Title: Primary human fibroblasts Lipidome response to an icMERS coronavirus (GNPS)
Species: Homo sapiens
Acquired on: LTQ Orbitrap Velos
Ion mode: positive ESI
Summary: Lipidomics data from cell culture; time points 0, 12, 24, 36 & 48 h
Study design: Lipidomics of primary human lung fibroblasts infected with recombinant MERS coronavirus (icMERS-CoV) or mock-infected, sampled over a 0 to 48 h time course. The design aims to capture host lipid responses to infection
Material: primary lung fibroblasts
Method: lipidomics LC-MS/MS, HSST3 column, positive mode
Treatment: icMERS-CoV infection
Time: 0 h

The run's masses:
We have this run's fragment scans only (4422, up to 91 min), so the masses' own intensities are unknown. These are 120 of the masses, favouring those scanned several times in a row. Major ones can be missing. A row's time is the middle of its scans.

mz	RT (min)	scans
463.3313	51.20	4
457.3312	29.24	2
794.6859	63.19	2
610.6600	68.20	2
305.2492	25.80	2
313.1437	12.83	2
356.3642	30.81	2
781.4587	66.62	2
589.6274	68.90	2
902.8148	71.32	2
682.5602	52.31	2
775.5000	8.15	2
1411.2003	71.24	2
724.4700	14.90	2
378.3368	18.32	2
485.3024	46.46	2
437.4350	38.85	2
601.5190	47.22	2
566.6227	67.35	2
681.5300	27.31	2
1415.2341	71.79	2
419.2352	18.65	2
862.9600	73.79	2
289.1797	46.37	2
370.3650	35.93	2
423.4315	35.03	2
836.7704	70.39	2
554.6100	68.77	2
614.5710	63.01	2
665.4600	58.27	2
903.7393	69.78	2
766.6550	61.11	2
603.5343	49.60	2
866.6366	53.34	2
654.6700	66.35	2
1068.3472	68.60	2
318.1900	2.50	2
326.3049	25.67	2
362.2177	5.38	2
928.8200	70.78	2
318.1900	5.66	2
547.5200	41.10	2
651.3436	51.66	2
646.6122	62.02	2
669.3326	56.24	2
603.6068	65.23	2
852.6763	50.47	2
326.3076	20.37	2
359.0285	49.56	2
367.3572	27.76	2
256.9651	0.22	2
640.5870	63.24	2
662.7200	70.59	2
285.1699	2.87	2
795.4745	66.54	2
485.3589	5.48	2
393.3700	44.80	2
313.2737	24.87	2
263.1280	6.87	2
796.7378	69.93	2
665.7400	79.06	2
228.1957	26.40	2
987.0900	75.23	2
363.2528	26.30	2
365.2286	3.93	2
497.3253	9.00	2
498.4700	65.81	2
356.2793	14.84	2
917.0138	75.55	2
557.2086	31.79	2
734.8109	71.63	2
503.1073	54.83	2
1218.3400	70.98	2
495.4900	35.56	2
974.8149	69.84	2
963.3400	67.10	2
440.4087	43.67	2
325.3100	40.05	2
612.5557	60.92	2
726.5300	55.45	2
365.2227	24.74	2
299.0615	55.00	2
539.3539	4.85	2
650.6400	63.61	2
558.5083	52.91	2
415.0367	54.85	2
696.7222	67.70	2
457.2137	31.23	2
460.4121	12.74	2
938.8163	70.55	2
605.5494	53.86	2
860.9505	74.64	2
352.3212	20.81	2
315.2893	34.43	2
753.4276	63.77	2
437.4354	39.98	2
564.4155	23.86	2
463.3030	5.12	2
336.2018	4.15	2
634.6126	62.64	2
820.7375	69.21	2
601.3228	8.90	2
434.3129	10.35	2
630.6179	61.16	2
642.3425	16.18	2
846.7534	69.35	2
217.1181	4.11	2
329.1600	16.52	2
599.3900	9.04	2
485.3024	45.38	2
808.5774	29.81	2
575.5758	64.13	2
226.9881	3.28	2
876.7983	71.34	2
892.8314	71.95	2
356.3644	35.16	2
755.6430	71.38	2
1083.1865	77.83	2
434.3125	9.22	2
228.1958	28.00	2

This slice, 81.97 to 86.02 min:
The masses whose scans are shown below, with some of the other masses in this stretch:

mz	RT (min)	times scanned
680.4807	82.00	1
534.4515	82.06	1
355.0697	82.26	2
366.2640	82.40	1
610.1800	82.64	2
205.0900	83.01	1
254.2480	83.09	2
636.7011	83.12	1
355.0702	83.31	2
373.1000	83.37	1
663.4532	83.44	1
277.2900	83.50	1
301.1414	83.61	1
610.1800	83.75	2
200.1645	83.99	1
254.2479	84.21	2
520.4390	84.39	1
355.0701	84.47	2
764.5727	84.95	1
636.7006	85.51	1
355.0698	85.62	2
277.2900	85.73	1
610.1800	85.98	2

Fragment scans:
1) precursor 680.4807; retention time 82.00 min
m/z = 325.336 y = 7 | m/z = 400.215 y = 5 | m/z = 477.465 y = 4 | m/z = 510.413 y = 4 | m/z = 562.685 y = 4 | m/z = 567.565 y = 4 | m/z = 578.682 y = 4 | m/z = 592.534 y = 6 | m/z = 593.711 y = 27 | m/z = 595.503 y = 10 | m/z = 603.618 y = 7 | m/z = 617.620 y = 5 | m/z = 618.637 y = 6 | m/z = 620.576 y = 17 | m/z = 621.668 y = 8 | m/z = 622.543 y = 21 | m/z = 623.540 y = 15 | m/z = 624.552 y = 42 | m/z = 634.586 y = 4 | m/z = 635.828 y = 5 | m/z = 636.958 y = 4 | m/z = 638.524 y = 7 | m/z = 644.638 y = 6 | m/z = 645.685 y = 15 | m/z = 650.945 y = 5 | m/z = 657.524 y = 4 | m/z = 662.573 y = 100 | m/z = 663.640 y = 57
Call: Ion formula probably C42H67NO4P+. Another ion of the same compound would help confirm this. Much of the strong signal is not assigned to this ion.

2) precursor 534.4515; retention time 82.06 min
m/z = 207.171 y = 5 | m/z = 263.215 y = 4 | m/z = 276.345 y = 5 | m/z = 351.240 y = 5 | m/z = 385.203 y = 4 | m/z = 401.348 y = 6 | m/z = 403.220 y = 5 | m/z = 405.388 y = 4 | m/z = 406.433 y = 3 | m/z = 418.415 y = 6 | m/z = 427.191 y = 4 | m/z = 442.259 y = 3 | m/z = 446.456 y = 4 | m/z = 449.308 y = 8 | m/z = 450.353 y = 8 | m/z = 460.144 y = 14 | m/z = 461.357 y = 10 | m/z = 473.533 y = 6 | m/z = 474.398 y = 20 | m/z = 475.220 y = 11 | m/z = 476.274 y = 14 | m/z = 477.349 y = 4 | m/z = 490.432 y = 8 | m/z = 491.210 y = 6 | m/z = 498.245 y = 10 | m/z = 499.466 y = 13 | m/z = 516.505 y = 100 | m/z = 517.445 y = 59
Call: Ion formula probably C33H60NO4+.

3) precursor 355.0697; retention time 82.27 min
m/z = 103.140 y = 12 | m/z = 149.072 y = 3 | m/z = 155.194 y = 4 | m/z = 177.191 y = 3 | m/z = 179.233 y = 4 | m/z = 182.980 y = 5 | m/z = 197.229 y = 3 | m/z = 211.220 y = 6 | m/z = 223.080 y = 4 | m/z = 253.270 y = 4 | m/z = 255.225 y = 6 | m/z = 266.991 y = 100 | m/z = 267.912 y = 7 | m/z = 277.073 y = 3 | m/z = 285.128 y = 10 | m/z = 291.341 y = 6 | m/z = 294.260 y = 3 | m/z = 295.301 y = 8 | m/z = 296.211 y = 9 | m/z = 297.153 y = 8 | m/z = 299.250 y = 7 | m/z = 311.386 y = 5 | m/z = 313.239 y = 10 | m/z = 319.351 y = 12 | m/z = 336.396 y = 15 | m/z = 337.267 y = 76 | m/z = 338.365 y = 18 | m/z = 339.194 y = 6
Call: Reads as siloxane background ion. A better scan would help confirm this. Confidence 0.93.

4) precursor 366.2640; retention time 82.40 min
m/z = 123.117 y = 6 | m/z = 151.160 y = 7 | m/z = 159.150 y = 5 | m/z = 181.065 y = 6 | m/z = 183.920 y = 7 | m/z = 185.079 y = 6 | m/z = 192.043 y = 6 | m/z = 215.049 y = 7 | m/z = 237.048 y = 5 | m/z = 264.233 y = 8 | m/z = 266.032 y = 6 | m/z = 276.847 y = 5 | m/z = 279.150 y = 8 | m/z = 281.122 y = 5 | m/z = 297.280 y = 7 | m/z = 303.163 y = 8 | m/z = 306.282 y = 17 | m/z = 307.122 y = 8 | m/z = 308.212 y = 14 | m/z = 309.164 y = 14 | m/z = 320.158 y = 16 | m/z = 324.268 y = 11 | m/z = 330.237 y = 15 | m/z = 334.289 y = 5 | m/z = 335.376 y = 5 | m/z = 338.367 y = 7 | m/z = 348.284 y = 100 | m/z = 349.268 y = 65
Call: Ion formula probably C21H36NO4+. Much of the strong signal is not assigned to this ion.

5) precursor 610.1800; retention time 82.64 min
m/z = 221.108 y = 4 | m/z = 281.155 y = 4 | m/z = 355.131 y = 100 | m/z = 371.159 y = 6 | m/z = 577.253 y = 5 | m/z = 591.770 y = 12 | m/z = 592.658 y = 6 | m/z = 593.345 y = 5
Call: Reads as siloxane background ion. A better scan would help confirm this. Confidence 0.90.

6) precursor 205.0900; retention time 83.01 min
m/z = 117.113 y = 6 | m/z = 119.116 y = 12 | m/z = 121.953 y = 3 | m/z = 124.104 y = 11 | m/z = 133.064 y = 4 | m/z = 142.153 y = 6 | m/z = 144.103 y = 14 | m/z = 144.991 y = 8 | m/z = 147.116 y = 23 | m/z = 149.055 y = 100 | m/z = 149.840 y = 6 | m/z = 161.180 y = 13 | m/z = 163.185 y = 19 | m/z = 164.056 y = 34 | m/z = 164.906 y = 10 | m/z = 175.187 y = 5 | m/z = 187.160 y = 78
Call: Unassigned.

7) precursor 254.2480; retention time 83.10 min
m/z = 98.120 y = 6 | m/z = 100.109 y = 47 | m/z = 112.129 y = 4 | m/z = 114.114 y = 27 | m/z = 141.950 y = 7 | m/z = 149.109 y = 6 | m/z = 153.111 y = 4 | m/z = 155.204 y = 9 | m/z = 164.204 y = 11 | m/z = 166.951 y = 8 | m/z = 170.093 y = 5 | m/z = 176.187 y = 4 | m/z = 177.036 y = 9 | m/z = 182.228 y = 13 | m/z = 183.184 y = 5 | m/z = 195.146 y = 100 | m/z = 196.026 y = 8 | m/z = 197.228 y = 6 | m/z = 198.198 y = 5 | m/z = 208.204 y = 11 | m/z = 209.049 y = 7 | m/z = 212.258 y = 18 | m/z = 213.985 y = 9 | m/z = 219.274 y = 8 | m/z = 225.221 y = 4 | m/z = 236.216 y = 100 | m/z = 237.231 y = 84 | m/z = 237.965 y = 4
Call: Ion formula probably C16H32NO+. A better scan would help confirm this. Much of the strong signal is not assigned to this ion.

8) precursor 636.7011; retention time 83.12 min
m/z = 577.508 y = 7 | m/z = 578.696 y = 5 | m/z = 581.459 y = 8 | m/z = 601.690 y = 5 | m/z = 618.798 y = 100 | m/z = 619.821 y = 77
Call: Ion formula probably C43H90NO+.

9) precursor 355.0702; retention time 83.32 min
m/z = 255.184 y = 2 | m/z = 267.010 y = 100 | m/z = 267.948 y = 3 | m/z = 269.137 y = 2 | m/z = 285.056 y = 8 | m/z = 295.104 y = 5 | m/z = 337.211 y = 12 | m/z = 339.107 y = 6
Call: Reads as siloxane background ion. A better scan would help confirm this. Confidence 0.93.

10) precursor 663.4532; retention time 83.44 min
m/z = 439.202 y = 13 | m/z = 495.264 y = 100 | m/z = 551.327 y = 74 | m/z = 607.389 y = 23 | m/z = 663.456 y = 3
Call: Likely Tris(2,4-di-tert-butylphenyl)phosphate, CC(C)(C)c1ccc(OP(=O)(Oc2ccc(C(C)(C)C)cc2C(C)(C)C)Oc2ccc(C(C)(C)C)cc2C(C)(C)C)c(C(C)(C)C)c1 or a close isomer (C42H63O4P, [M+H]+). Confidence 0.75.
Chance of each structure for C42H63O4P [M+H]+:
Tris(2,4-di-tert-butylphenyl)phosphate, CC(C)(C)c1ccc(OP(=O)(Oc2ccc(C(C)(C)C)cc2C(C)(C)C)Oc2ccc(C(C)(C)C)cc2C(C)(C)C)c(C(C)(C)C)c1 (0.49)
tris(3,5-ditert-butylphenyl) phosphate, CC(C)(C)c1cc(OP(=O)(Oc2cc(C(C)(C)C)cc(C(C)(C)C)c2)Oc2cc(C(C)(C)C)cc(C(C)(C)C)c2)cc(C(C)(C)C)c1 (0.04)
none of these (0.47)
Assigned peaks:
439.202: C26H32O4P+
495.264: C30H40O4P+ (loss of C12H24)
551.327: C34H48O4P+ (loss of C8H16)
607.389: C38H56O4P+ (loss of C4H8)
663.456: C42H64O4P+ (precursor)

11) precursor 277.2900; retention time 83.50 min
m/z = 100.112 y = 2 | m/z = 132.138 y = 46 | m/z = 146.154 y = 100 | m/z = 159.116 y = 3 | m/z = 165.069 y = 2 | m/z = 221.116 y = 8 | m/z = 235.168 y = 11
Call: Not annotated.

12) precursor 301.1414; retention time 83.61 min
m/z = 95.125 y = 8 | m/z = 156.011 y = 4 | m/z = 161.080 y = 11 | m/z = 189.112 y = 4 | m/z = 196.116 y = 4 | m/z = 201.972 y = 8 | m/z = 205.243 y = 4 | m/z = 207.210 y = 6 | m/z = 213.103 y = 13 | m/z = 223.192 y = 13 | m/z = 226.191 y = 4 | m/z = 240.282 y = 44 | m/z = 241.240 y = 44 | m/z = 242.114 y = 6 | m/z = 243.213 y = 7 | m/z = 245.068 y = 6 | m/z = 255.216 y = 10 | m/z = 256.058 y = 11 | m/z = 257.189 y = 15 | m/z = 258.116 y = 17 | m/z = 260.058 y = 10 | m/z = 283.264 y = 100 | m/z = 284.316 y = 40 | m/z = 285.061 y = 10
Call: Ion formula probably C16H22NaO4+. Another ion of the same compound would help confirm this.

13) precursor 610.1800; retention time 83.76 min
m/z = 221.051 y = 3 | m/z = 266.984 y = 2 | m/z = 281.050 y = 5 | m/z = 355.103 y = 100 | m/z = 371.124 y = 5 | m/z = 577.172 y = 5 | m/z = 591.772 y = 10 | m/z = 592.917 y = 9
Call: Reads as siloxane background ion. A better scan would help confirm this. Confidence 0.91.

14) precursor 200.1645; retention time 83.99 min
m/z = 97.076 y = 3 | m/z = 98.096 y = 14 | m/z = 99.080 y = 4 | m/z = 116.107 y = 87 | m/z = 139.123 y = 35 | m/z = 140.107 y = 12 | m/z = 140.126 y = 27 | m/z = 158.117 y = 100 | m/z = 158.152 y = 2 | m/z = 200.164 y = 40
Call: C11H22NO2+; most likely C11H21NO2 as [M+H]+. No structure assigned. Confidence 0.74.
Assigned peaks:
98.096: C6H12N+ (loss of C5H10O2)
116.107: C6H14NO+ (loss of C5H8O)
140.107: C8H14NO+ (loss of C3H8O)
158.117: C8H16NO2+ (loss of C3H6)
200.164: C11H22NO2+ (precursor)

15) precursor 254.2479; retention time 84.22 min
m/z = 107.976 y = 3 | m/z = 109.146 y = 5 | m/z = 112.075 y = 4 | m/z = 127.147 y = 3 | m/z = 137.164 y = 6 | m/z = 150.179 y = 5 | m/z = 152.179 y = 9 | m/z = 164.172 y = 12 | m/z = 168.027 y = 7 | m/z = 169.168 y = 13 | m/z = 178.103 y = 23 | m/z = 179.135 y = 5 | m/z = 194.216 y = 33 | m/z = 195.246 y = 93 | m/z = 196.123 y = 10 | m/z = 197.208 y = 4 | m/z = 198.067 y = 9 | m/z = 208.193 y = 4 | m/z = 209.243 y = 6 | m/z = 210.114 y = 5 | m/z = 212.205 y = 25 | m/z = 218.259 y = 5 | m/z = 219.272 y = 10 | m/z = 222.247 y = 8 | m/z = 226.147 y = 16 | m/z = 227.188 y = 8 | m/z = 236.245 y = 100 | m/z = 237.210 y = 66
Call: Ion formula probably C16H32NO+. A better scan would help confirm this. Much of the strong signal is not assigned to this ion.

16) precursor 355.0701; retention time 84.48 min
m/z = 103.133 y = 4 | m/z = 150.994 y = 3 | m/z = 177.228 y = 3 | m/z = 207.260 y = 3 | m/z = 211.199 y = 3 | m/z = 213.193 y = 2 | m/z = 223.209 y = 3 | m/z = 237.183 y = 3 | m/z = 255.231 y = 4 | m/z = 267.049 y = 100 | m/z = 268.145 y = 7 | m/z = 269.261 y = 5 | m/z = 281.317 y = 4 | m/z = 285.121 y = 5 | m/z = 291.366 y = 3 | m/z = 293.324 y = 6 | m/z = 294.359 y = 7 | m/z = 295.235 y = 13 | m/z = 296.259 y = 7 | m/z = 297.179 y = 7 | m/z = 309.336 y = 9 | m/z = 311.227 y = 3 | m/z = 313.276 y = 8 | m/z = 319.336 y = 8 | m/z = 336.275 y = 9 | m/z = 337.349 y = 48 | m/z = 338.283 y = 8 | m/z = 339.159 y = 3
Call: Reads as siloxane background ion. A better scan would help confirm this. Confidence 0.93.

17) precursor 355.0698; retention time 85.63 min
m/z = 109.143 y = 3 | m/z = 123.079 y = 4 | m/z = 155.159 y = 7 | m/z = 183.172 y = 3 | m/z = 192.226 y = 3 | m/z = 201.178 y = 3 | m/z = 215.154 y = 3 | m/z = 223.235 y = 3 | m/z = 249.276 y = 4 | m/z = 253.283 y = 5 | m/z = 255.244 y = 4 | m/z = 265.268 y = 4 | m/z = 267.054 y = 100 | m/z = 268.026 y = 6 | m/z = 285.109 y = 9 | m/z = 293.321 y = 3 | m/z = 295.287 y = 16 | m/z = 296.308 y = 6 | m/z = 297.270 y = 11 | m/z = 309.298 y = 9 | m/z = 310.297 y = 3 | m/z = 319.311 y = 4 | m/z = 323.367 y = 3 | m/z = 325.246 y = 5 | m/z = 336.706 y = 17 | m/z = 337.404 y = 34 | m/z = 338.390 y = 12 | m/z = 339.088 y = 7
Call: Reads as siloxane background ion. A better scan would help confirm this. Confidence 0.93.

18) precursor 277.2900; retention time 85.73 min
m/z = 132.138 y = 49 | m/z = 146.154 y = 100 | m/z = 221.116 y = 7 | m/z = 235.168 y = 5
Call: No annotation.

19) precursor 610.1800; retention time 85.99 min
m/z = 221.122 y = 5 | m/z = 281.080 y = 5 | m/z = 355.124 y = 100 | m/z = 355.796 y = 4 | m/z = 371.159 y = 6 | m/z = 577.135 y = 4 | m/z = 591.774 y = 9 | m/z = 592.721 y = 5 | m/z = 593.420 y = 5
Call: Reads as siloxane background ion. A better scan would help confirm this. Confidence 0.88.

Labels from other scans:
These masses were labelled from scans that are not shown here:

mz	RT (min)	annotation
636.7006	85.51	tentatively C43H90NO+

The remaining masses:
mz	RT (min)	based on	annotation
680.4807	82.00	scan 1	tentatively C42H67NO4P+ (the spectrum may be mixed)
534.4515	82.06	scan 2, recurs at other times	tentatively C33H60NO4+ (perhaps background, or a peak's tail)
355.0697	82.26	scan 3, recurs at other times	probably a siloxane background ion (perhaps background, or a peak's tail)
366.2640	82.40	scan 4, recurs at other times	tentatively C21H36NO4+ (the spectrum may be mixed) (perhaps background, or a peak's tail)
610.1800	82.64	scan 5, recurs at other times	probably a siloxane background ion (perhaps background, or a peak's tail)
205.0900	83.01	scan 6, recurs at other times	unknown (perhaps background, or a peak's tail)
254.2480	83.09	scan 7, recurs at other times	tentatively C16H32NO+ (the spectrum may be mixed) (perhaps background, or a peak's tail)
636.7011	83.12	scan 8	tentatively C43H90NO+
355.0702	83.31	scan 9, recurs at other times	probably a siloxane background ion (perhaps background, or a peak's tail)
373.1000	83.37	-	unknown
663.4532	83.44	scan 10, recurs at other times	likely Tris(2,4-di-tert-butylphenyl)phosphate or an isomer, C42H63O4P [M+H]+, usually a lab contaminant (perhaps background, or a peak's tail)
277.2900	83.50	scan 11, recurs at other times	unknown (perhaps background, or a peak's tail)
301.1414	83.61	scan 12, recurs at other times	tentatively C16H22NaO4+ (perhaps background, or a peak's tail)
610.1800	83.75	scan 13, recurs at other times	probably a siloxane background ion (perhaps background, or a peak's tail)
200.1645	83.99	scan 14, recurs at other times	probably C11H21NO2 [M+H]+ (perhaps background, or a peak's tail)
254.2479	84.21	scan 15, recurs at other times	tentatively C16H32NO+ (the spectrum may be mixed) (perhaps background, or a peak's tail)
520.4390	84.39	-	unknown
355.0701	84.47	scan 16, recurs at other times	probably a siloxane background ion (perhaps background, or a peak's tail)
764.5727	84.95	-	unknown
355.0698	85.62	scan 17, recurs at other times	probably a siloxane background ion (perhaps background, or a peak's tail)
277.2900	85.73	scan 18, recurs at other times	unknown (perhaps background, or a peak's tail)
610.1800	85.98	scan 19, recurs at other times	probably a siloxane background ion (perhaps background, or a peak's tail)